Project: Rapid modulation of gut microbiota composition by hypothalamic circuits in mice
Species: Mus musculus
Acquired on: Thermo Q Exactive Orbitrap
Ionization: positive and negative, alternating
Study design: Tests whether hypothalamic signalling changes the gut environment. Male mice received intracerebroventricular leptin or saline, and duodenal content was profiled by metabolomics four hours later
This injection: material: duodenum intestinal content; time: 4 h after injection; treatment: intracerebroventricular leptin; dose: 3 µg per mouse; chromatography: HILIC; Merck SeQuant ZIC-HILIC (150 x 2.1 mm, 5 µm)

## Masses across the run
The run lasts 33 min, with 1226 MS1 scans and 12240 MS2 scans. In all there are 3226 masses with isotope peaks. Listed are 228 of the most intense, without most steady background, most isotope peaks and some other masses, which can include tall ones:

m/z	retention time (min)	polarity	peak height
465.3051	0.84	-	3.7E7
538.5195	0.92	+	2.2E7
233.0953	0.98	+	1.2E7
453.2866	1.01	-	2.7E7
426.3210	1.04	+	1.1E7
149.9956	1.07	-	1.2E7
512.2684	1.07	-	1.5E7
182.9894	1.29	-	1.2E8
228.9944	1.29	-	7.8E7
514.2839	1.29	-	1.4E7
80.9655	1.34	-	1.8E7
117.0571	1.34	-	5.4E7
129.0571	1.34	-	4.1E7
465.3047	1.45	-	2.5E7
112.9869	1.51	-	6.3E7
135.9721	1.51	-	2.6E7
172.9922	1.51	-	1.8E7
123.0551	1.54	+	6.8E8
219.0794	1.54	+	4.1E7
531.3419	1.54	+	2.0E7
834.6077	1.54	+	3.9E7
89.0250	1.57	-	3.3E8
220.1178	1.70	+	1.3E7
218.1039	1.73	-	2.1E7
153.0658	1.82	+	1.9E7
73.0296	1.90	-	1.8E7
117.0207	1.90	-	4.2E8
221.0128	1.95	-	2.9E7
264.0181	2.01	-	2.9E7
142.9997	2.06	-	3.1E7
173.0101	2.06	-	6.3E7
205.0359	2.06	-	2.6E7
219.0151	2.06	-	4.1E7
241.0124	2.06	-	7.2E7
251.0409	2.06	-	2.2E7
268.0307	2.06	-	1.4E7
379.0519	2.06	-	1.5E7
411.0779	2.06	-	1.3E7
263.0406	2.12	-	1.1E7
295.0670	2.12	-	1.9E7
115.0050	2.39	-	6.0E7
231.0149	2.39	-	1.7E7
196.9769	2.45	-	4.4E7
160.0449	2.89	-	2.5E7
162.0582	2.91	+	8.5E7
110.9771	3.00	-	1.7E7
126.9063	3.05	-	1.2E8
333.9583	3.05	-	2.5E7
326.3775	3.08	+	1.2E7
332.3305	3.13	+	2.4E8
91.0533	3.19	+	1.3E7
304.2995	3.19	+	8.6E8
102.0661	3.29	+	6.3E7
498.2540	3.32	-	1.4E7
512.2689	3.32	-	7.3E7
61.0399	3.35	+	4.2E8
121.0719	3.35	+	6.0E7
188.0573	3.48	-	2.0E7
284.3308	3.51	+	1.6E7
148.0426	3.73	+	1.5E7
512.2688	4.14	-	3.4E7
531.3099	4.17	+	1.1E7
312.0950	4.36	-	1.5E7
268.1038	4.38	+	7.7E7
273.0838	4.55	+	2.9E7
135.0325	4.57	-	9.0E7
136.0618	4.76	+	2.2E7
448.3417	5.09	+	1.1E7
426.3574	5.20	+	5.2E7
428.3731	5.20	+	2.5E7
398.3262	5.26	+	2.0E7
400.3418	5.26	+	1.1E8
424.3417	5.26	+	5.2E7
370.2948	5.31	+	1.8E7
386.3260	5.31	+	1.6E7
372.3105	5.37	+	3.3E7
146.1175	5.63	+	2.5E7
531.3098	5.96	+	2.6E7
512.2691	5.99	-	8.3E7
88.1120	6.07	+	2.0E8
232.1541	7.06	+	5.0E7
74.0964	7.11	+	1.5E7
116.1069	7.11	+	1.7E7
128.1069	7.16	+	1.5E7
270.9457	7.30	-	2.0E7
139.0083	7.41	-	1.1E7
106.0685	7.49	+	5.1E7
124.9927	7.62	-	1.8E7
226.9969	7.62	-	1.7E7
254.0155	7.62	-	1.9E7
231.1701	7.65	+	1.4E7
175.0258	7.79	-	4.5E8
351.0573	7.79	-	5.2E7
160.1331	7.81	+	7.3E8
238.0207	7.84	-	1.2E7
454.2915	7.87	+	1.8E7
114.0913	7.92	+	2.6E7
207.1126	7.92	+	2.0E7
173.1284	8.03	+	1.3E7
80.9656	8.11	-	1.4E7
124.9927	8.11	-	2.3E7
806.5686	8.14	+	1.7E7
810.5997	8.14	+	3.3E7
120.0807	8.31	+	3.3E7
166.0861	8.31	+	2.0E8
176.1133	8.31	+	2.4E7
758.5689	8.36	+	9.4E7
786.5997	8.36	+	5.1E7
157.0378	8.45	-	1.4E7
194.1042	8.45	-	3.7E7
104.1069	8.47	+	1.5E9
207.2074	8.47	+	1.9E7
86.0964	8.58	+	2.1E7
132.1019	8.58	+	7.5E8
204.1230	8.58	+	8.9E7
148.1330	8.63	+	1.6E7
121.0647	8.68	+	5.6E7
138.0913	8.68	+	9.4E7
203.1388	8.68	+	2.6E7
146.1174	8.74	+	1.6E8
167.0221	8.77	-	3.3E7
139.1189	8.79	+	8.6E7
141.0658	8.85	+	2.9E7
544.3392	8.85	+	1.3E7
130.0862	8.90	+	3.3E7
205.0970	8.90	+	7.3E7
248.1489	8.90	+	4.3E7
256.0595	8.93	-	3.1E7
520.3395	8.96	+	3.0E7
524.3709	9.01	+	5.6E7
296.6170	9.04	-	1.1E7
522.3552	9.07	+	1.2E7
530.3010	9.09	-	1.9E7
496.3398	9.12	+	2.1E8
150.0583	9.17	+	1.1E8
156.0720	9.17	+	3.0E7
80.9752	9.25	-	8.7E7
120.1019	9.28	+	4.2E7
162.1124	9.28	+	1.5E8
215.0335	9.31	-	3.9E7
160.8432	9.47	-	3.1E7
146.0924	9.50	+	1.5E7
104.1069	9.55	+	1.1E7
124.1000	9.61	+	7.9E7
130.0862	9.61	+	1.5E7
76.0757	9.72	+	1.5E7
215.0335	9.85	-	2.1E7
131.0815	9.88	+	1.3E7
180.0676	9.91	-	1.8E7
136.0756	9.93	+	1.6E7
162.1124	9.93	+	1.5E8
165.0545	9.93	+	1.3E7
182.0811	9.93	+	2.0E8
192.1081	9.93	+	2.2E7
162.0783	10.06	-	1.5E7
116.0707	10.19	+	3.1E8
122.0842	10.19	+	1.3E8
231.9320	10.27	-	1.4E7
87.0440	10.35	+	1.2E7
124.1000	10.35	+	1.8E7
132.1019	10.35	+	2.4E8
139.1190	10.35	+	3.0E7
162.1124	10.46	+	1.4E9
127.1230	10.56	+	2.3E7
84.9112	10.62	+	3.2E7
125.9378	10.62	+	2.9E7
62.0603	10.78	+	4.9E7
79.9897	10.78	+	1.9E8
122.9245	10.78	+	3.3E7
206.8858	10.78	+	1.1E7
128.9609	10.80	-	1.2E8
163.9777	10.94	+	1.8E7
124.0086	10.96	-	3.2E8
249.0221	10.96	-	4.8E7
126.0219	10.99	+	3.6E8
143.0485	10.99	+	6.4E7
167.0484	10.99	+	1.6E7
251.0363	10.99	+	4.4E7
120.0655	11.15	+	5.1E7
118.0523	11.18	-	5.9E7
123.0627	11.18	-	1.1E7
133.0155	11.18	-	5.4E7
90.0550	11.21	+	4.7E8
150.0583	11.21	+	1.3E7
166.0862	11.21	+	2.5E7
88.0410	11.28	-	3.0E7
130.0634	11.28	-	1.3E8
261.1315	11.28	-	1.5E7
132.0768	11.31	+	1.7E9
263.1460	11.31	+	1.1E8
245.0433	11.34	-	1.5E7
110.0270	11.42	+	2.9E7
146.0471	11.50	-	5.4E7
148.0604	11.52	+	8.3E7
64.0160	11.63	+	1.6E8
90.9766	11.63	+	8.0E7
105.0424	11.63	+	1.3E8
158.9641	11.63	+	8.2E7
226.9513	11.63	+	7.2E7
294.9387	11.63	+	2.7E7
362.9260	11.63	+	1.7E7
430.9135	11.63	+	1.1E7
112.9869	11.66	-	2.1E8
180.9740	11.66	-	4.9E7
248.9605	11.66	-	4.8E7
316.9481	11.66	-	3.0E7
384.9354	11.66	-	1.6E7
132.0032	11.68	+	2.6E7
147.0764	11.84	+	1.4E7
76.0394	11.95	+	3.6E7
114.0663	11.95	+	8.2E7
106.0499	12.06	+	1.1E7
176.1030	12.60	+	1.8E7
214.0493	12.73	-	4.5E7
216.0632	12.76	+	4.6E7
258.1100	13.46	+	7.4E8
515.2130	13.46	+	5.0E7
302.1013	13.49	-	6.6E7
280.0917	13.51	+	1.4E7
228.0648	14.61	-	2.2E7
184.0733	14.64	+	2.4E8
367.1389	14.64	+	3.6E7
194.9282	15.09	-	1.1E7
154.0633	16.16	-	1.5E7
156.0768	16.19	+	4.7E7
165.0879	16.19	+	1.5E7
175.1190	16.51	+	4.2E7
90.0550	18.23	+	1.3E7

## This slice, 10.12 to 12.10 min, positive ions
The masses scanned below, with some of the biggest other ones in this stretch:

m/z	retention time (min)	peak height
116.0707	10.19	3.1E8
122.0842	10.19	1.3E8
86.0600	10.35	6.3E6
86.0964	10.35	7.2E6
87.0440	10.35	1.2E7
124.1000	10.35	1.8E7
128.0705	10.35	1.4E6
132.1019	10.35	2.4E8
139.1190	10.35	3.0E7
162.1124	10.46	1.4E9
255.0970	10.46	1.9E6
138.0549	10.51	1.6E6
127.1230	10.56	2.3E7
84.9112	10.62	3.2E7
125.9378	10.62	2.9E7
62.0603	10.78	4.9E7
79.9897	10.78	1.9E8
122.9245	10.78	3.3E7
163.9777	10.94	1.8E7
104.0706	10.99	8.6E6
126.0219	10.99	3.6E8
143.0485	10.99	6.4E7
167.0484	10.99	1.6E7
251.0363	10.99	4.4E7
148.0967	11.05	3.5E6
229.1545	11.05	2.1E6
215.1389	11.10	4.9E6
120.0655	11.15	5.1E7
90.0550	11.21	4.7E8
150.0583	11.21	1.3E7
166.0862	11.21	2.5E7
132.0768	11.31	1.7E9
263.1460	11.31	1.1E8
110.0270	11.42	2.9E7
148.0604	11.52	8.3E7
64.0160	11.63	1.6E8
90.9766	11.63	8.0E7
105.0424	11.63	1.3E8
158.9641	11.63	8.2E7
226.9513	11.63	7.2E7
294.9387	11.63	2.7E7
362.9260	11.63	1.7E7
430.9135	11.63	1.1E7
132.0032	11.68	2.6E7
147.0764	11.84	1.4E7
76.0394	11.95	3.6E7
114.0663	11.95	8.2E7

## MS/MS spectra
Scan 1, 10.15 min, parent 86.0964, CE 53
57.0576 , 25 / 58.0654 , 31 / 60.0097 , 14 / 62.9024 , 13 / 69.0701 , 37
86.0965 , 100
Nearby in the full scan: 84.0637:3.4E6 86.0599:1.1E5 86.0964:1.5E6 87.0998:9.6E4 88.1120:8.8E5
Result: Ion formula C5H12N+; adduct and structure open. Estimated probability 1.00.
Fragment ions:
58.0654 = C3H8N+ (C2H4 lost)
69.0701 = C5H9+ (NH3 lost)
86.0965 = C5H12N+ precursor

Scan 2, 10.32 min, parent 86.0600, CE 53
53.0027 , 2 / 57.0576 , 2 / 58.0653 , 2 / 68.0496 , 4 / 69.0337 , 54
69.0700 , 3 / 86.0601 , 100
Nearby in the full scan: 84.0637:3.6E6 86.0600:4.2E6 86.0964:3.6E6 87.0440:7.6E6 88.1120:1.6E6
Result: Ion formula C4H8NO+; adduct and structure open. Estimated probability 1.00.
Fragment ions:
68.0496 = C4H6N+ (H2O lost)
69.0337 = C4H5O+ (NH3 lost)
86.0601 = C4H8NO+ precursor

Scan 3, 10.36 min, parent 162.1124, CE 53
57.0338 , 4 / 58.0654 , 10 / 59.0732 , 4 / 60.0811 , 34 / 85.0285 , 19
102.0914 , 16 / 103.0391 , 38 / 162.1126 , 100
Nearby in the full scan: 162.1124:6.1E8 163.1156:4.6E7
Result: Ion formula C7H16NO3+; adduct and structure open. Estimated probability 1.00.
Fragment ions:
57.0338 = C3H5O+
58.0654 = C3H8N+
60.0811 = C3H10N+
85.0285 = C4H5O2+
102.0914 = C5H12NO+ (C2H4O2 lost)
103.0391 = C4H7O3+ (C3H9N lost)
162.1126 = C7H16NO3+ precursor

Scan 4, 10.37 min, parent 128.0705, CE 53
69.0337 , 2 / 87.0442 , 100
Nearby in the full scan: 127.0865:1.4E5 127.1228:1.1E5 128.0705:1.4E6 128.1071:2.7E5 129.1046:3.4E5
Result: Ion formula C6H10NO2+; adduct and structure open. Estimated probability 1.00.
Fragment ions:
87.0442 = C4H7O2+ (C2H3N lost)

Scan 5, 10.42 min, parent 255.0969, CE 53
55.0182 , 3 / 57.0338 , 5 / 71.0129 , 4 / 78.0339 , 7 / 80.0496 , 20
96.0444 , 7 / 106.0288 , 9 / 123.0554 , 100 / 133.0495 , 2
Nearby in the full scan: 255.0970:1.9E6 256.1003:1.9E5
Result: Level 2: Nicotinamide riboside | C11H15N2O5 | [M]+ | C(N)(=O)c1ccc[n+](C2OC(CO)C(O)C2O)c1.
Fragment ions:
55.0182 = C3H3O+
57.0338 = C3H5O+
71.0129 = C3H3O2+
78.0339 = C5H4N+
80.0496 = C5H6N+
96.0444 = C5H6NO+
106.0288 = C6H4NO+
123.0554 = C6H7N2O+

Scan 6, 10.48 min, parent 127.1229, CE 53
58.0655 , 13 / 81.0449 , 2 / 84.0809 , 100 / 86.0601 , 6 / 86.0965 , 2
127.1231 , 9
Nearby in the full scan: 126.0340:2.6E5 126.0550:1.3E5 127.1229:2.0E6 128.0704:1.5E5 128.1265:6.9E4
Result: Likely formula C7H14N2 ([M+H]+, ion C7H15N2+). Estimated probability 0.72.
Fragment ions:
58.0655 = C3H8N+ (C4H7N lost)
84.0809 = C5H10N+ (C2H5N lost)
127.1231 = C7H15N2+ precursor

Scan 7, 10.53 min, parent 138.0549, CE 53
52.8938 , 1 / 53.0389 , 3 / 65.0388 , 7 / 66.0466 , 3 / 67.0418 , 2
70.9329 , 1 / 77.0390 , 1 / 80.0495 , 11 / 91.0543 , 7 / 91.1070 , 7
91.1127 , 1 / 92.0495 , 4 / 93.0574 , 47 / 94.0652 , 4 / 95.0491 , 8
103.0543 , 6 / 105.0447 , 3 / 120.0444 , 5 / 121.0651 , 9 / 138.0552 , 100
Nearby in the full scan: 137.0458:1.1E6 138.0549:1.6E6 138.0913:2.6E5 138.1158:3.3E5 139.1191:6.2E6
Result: Ion formula C7H8NO2+; adduct and structure open. Estimated probability 1.00.
Fragment ions:
53.0389 = C4H5+ (C3H3NO2 lost)
65.0388 = C5H5+ (C2H3NO2 lost)
80.0495 = C5H6N+ (C2H2O2 lost)
92.0495 = C6H6N+ (CH2O2 lost)
93.0574 = C6H7N+•
94.0652 = C6H8N+ (CO2 lost)
95.0491 = C6H7O+ (HNCO lost)
120.0444 = C7H6NO+ (H2O lost)
138.0552 = C7H8NO2+ precursor

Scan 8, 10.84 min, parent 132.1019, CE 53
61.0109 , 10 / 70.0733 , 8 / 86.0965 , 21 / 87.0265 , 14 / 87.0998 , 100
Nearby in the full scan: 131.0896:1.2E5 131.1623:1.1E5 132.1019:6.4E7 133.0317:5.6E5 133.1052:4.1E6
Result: Likely formula C6H13NO2 ([M+H]+, ion C6H14NO2+). Much of the strong signal is not assigned to this ion.

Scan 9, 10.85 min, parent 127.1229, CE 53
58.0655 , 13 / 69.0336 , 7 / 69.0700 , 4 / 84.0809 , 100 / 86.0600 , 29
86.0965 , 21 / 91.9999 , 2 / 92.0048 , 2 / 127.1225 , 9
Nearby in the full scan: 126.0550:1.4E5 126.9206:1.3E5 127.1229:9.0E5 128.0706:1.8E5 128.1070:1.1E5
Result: Likely formula C7H14N2 ([M+H]+, ion C7H15N2+). Estimated probability 0.70.
Fragment ions:
58.0655 = C3H8N+ (C4H7N lost)
84.0809 = C5H10N+ (C2H5N lost)
86.0965 = C5H12N+ (C2H3N lost)
127.1225 = C7H15N2+ precursor

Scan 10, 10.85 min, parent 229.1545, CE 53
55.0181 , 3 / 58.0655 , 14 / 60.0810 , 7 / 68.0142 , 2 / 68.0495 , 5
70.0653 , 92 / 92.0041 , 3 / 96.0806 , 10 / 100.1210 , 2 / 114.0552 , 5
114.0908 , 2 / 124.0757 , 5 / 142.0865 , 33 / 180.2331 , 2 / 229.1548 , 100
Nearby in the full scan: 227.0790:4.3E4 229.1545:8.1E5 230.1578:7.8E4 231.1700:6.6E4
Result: Ion formula C11H21N2O3+; adduct and structure open. Estimated probability 0.99.
Fragment ions:
58.0655 = C3H8N+
60.0810 = C3H10N+
68.0495 = C4H6N+
70.0653 = C4H8N+
96.0806 = C6H10N+
114.0552 = C5H8NO2+
124.0757 = C7H10NO+
142.0865 = C7H12NO2+ (C4H9NO lost)
229.1548 = C11H21N2O3+ precursor

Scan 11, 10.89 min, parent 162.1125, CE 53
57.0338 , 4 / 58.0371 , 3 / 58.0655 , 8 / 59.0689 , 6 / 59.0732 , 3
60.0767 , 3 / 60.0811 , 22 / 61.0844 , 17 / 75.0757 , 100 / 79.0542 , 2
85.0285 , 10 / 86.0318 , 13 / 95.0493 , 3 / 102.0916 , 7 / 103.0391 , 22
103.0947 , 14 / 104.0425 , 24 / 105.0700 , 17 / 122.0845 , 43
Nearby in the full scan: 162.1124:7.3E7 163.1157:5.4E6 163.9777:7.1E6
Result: Ion formula C7H16NO3+; adduct and structure open. Much of the strong signal is not assigned to this ion.

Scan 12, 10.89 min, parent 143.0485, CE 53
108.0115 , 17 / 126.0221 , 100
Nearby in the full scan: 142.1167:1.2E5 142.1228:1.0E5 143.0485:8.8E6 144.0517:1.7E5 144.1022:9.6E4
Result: [M+NH4]+ of C2H7NO3S, probably Taurine, NCCS(=O)(=O)O. Estimated probability 0.78.
Fragment ions:
108.0115 = C2H6NO2S+ (H2O + NH3 lost)
126.0221 = C2H8NO3S+ (NH3 lost)
Chance of each structure for C2H7NO3S [M+NH4]+:
Taurine, NCCS(=O)(=O)O, p=78%
something else, p=22%

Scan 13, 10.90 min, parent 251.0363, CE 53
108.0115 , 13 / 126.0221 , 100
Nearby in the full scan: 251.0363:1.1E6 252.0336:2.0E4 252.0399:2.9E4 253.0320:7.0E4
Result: Appears at about the same time as scan 12, and together they fit one molecule, C2H7NO3S, as [M+NH4]+ there and [2M+H]+ here. That would make the ion C4H15N2O6S2+.
Fragment ions:
108.0115 = C2H6NO2S+
126.0221 = C2H8NO3S+

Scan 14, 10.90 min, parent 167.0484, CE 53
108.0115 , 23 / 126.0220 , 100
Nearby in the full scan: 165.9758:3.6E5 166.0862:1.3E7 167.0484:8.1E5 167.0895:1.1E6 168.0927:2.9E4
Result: Ion formula C4H11N2O3S+; adduct and structure open. Estimated probability 0.99. Likely class: Organic sulfonic acids and derivatives.
Fragment ions:
108.0115 = C2H6NO2S+ (C2H5NO lost)
126.0220 = C2H8NO3S+ (C2H3N lost)

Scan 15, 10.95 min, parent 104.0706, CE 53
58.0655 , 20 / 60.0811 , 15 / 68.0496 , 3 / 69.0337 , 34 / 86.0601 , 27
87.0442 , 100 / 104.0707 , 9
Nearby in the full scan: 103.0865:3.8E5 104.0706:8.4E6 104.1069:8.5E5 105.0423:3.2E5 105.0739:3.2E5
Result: Putatively gamma-Aminobutyric acid (C4H9NO2, [M+H]+): NCCCC(=O)O Alternative with the same formula: 3-aminoisobutanoic acid (CC(CN)C(=O)O).
Fragment ions:
60.0811 = C3H10N+ (CO2 lost)
68.0496 = C4H6N+ (2 H2O lost)
69.0337 = C4H5O+ (H2O + NH3 lost)
86.0601 = C4H8NO+ (H2O lost)
87.0442 = C4H7O2+ (NH3 lost)
104.0707 = C4H10NO2+ precursor

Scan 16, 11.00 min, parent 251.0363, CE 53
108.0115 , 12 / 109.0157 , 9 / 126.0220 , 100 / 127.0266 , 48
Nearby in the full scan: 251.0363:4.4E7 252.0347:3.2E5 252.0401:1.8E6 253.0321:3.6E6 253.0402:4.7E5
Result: Appears at about the same time as scan 12, and together they fit one molecule, C2H7NO3S, as [M+NH4]+ there and [2M+H]+ here. That would make the ion C4H15N2O6S2+.
Fragment ions:
108.0115 = C2H6NO2S+
126.0220 = C2H8NO3S+

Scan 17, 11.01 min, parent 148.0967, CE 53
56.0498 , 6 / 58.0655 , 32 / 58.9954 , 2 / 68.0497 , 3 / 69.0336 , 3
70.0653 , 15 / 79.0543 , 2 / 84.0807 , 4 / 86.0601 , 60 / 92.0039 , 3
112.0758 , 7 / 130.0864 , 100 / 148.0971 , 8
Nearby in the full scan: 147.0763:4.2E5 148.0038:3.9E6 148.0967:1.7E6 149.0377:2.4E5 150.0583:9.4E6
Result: Ion formula C6H14NO3+; adduct and structure open. Estimated probability 1.00.
Fragment ions:
56.0498 = C3H6N+ (C3H8O3 lost)
58.0655 = C3H8N+ (C3H6O3 lost)
70.0653 = C4H8N+ (C2H6O3 lost)
86.0601 = C4H8NO+ (C2H6O2 lost)
112.0758 = C6H10NO+ (2 H2O lost)
130.0864 = C6H12NO2+ (H2O lost)
148.0971 = C6H14NO3+ precursor

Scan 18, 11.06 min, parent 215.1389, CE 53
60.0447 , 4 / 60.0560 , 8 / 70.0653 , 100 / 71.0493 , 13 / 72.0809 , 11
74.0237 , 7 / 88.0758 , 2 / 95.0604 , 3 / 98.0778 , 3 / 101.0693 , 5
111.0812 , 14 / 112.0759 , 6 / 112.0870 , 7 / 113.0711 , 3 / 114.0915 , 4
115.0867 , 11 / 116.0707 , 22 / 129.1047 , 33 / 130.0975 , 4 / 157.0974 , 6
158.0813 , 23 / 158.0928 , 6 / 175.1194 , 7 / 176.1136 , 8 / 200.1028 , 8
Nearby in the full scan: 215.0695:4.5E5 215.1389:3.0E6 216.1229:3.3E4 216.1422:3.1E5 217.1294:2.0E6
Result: Ion formula C10H19N2O3+; adduct and structure open. Estimated probability 0.93.
Fragment ions:
70.0653 = C4H8N+
71.0493 = C4H7O+
72.0809 = C4H10N+
74.0237 = C2H4NO2+
111.0812 = C7H11O+
112.0759 = C6H10NO+
115.0867 = C5H11N2O+
116.0707 = C5H10NO2+ (C5H9NO lost)
157.0974 = C7H13N2O2+ (C3H6O lost)
158.0813 = C7H12NO3+ (C3H7N lost)

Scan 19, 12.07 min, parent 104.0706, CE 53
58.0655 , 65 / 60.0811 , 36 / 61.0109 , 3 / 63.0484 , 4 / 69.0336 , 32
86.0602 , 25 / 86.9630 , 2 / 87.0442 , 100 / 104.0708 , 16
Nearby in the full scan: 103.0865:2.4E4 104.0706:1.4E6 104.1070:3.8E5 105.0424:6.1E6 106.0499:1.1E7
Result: [M+H]+ of C4H9NO2, probably gamma-Aminobutyric acid, NCCCC(=O)O. Estimated probability 0.72.
Fragment ions:
58.0655 = C3H8N+ (CH2O2 lost)
60.0811 = C3H10N+ (CO2 lost)
69.0336 = C4H5O+ (H2O + NH3 lost)
86.0602 = C4H8NO+ (H2O lost)
87.0442 = C4H7O2+ (NH3 lost)
104.0708 = C4H10NO2+ precursor
Chance of each structure for C4H9NO2 [M+H]+:
gamma-Aminobutyric acid, NCCCC(=O)O, p=72%
something else, p=28%

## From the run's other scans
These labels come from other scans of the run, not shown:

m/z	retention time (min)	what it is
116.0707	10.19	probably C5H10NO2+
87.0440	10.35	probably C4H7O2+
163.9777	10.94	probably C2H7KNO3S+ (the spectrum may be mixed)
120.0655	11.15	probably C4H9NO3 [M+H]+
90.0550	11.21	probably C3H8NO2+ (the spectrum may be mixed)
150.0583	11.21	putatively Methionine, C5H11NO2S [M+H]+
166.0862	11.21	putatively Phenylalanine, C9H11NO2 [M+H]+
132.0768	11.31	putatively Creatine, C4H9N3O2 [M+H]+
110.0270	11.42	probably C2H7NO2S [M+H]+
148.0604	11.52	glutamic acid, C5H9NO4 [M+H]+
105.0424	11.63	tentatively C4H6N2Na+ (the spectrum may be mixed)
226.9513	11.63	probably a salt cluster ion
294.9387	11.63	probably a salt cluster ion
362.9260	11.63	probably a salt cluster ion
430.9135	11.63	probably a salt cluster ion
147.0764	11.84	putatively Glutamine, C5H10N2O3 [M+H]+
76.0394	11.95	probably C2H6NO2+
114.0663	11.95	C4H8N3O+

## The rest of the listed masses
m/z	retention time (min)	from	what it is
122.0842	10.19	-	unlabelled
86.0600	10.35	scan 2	C4H8NO+
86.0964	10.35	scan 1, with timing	C5H12N+, probably an in-source fragment of the molecule that gives 132.1019 (C6H13NO2)
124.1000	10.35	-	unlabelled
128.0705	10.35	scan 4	C6H10NO2+
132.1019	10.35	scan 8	probably C6H13NO2 [M+H]+ (the spectrum may be mixed)
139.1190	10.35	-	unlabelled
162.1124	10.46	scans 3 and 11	C7H16NO3+
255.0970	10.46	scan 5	putatively Nicotinamide riboside, C11H15N2O5 [M]+
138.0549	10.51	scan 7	C7H8NO2+
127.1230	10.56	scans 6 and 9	probably C7H14N2 [M+H]+
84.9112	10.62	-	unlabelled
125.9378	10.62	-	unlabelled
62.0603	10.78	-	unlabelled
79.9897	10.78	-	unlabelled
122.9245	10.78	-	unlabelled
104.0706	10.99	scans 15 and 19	putatively gamma-Aminobutyric acid or an isomer, C4H9NO2 [M+H]+
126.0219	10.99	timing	probably [M+H]+ of the molecule that gives 143.0485 (likely Taurine)
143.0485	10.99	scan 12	likely Taurine, C2H7NO3S [M+NH4]+
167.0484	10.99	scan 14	C4H11N2O3S+
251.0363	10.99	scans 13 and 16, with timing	probably [2M+H]+ of the molecule that gives 143.0485 (likely Taurine)
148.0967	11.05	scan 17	C6H14NO3+
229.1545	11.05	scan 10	C11H21N2O3+
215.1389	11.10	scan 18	C10H19N2O3+
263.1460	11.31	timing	probably [2M+H]+ of the molecule that gives 132.0768 (putatively Creatine)
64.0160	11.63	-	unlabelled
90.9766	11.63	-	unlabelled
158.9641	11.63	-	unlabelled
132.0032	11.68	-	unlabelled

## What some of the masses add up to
- At 10.35 min, 2 masses probably come from one molecule, C6H13NO2: 132.1019 [M+H]+ and 86.0964 fragment.
- At 10.99 min, 3 masses probably come from one molecule, likely Taurine (C2H7NO3S): 143.0485 [M+NH4]+, 126.0219 [M+H]+ and 251.0363 [2M+H]+.
- At 11.31 min, 2 masses probably come from one molecule, putatively Creatine (C4H9N3O2): 132.0768 [M+H]+ and 263.1460 [2M+H]+.